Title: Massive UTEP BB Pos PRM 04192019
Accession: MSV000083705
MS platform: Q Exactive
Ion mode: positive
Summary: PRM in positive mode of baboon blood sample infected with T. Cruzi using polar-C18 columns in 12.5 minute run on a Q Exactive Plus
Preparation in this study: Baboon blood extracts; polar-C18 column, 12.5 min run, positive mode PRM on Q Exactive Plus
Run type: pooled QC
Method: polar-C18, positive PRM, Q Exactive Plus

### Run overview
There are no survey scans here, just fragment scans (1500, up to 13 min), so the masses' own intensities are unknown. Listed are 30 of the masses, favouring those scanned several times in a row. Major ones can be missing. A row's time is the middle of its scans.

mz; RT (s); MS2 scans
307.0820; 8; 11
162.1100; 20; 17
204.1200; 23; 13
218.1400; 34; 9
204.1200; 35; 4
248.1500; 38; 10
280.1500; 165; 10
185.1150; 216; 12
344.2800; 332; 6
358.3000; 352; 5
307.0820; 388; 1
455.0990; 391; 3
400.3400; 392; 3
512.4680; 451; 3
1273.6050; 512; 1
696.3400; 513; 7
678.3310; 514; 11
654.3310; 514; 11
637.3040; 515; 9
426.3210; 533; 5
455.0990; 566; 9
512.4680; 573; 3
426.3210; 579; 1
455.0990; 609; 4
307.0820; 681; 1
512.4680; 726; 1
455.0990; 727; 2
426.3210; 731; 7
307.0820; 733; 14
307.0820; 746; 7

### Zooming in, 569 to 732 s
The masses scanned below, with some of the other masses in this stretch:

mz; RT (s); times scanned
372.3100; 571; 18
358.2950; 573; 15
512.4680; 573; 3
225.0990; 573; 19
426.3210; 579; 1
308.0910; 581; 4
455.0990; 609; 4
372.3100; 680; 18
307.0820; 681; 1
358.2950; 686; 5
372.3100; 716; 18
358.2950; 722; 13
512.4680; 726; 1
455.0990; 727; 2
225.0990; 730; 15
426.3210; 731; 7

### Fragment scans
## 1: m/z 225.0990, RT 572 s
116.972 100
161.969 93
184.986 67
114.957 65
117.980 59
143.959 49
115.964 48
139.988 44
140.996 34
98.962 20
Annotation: Likely inorganic or metal-containing ion. A better scan would help confirm this.

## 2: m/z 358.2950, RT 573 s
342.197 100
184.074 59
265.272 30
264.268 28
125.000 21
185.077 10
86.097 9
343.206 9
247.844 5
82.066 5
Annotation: Not annotated.

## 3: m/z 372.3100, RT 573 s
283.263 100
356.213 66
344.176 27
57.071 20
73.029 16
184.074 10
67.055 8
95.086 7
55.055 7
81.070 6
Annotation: Ion formula probably C21H42NO4+.
Fragment ions:
m/z 55.055 C4H7+
m/z 57.071 C4H9+
m/z 67.055 C5H7+
m/z 73.029 C3H5O2+
m/z 81.070 C6H9+
m/z 95.086 C7H11+
m/z 283.263 C18H35O2+ loss of C3H7NO2

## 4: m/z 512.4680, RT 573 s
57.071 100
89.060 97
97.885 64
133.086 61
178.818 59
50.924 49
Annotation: Ion formula probably C31H62NO4+. A better scan would help confirm this.
Fragment ions:
m/z 57.071 C4H9+

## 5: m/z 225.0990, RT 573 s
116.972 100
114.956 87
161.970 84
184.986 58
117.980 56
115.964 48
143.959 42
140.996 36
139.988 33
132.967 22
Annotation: Likely inorganic or metal-containing ion. A better scan would help confirm this.

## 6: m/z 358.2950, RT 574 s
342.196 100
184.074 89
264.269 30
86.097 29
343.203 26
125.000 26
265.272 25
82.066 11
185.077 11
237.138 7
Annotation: Not annotated.

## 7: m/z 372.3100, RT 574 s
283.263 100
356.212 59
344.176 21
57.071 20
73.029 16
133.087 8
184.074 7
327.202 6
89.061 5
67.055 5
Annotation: Ion formula probably C21H42NO4+. A better scan would help confirm this.
Fragment ions:
m/z 57.071 C4H9+
m/z 67.055 C5H7+
m/z 73.029 C3H5O2+
m/z 283.263 C18H35O2+ loss of C3H7NO2

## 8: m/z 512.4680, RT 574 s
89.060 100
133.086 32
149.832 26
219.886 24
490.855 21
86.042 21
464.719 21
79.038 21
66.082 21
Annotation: Ion formula probably C31H62NO4+.
Ranked candidates for C31H61NO4 [M+H]+:
CCCCCCCCCCCCCCCCCC(=O)OC1CC(C)(C)N(OCC(C)(C)O)C(C)(C)C1 16%
3-[2-[2-(2-docosoxyethoxy)ethoxy]ethoxy]propanenitrile, CCCCCCCCCCCCCCCCCCCCCCOCCOCCOCCOCCC#N 7%
none of these 77%
Fragment ions:
m/z 79.038 C2H7O3+

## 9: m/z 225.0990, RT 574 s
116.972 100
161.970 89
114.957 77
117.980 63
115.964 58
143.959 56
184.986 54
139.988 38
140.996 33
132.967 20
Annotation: Likely inorganic or metal-containing ion. A better scan would help confirm this.

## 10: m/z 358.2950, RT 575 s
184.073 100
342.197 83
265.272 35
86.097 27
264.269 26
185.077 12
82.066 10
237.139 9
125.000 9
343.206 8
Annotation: Unassigned.

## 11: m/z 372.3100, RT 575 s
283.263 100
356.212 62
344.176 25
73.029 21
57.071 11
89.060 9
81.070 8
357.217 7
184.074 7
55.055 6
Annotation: Ion formula probably C21H42NO4+. A better scan would help confirm this.
Fragment ions:
m/z 55.055 C4H7+
m/z 57.071 C4H9+
m/z 73.029 C3H5O2+
m/z 81.070 C6H9+
m/z 283.263 C18H35O2+ loss of C3H7NO2

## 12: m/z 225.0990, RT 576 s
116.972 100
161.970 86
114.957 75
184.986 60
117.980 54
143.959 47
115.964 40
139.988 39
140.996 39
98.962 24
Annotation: Likely inorganic or metal-containing ion. A better scan would help confirm this.

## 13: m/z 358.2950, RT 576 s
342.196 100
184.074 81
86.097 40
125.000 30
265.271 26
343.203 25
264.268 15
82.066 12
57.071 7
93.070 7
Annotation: Unassigned.

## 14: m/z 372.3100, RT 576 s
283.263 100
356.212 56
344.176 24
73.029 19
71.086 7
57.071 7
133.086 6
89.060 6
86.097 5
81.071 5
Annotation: Ion formula probably C21H42NO4+. A better scan would help confirm this.
Fragment ions:
m/z 57.071 C4H9+
m/z 71.086 C5H11+
m/z 73.029 C3H5O2+
m/z 81.071 C6H9+
m/z 86.097 C5H12N+
m/z 283.263 C18H35O2+ loss of C3H7NO2

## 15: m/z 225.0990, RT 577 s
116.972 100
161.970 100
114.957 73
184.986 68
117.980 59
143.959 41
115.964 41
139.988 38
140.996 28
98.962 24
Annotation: Likely inorganic or metal-containing ion. A better scan would help confirm this.

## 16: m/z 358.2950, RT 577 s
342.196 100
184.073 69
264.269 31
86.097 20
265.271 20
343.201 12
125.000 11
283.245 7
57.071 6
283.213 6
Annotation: No annotation.

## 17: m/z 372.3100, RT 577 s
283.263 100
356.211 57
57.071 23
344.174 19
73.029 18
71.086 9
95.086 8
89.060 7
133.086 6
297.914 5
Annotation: Ion formula probably C21H42NO4+. A better scan would help confirm this.
Fragment ions:
m/z 57.071 C4H9+
m/z 71.086 C5H11+
m/z 73.029 C3H5O2+
m/z 95.086 C7H11+
m/z 283.263 C18H35O2+ loss of C3H7NO2

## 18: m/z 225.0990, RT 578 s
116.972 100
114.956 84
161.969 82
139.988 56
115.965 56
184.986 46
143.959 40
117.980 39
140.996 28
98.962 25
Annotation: Likely inorganic or metal-containing ion. A better scan would help confirm this.

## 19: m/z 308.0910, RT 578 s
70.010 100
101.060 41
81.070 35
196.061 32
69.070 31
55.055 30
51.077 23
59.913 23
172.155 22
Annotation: Not annotated.

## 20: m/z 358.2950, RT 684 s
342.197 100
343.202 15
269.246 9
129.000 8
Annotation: Ion formula probably C20H40NO4+. Another ion of the same compound would help confirm this.

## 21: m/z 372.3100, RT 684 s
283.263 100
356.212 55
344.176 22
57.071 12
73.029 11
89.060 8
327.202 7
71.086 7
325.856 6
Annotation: Ion formula probably C21H42NO4+. The call may need more than this one scan.
Fragment ions:
m/z 57.071 C4H9+
m/z 71.086 C5H11+
m/z 73.029 C3H5O2+
m/z 283.263 C18H35O2+ loss of C3H7NO2

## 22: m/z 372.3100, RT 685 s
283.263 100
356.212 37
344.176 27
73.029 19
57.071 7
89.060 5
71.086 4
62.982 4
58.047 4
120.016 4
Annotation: Ion formula probably C21H42NO4+. The call may need more than this one scan.
Fragment ions:
m/z 57.071 C4H9+
m/z 71.086 C5H11+
m/z 73.029 C3H5O2+
m/z 283.263 C18H35O2+ loss of C3H7NO2

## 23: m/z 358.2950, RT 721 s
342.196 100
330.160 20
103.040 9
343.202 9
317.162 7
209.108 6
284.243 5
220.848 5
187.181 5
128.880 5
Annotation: Ion formula probably C20H40NO4+. A better scan would help confirm this.

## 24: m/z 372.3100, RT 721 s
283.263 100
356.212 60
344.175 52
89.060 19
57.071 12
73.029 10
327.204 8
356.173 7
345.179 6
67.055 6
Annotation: Ion formula probably C21H42NO4+. A better scan would help confirm this.
Fragment ions:
m/z 57.071 C4H9+
m/z 67.055 C5H7+
m/z 73.029 C3H5O2+
m/z 283.263 C18H35O2+ loss of C3H7NO2

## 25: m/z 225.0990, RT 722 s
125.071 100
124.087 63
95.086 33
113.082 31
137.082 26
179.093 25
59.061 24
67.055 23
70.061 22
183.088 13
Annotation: Ion C9H13N4O3+, likely [M+H]+ of C9H12N4O3; structure open. A better scan would help confirm this.
Fragment ions:
m/z 59.061 C2H7N2+ loss of C7H6N2O3
m/z 67.055 C5H7+ loss of C4H6N4O3
m/z 95.086 C7H11+ loss of C2H2N4O3
m/z 113.082 C4H9N4+ loss of C5H4O3
m/z 124.087 C6H10N3+ loss of C3H3NO3
m/z 125.071 C6H9N2O+ loss of C3H4N2O2
m/z 137.082 C6H9N4+ loss of C3H4O3
m/z 179.093 C8H11N4O+ loss of CH2O2
m/z 183.088 C7H11N4O2+ loss of C2H2O

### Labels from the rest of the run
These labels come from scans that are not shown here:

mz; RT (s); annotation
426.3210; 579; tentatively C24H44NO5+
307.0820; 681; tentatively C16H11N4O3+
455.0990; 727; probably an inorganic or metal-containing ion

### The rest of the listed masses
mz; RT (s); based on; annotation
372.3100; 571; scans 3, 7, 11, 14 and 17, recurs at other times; tentatively C21H42NO4+ (perhaps background, or a peak's tail)
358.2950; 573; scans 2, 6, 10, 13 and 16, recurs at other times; unassigned (perhaps background, or a peak's tail)
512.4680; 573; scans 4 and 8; tentatively C31H62NO4+
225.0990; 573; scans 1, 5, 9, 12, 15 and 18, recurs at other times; probably an inorganic or metal-containing ion (perhaps background, or a peak's tail)
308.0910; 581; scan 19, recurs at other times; unassigned (perhaps background, or a peak's tail)
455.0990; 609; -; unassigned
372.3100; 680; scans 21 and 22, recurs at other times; tentatively C21H42NO4+ (perhaps background, or a peak's tail)
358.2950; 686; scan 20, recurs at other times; tentatively C20H40NO4+ (perhaps background, or a peak's tail)
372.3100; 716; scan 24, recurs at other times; tentatively C21H42NO4+ (perhaps background, or a peak's tail)
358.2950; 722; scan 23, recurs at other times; tentatively C20H40NO4+ (perhaps background, or a peak's tail)
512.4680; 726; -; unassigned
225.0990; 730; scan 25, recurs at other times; probably C9H12N4O3 [M+H]+ (perhaps background, or a peak's tail)
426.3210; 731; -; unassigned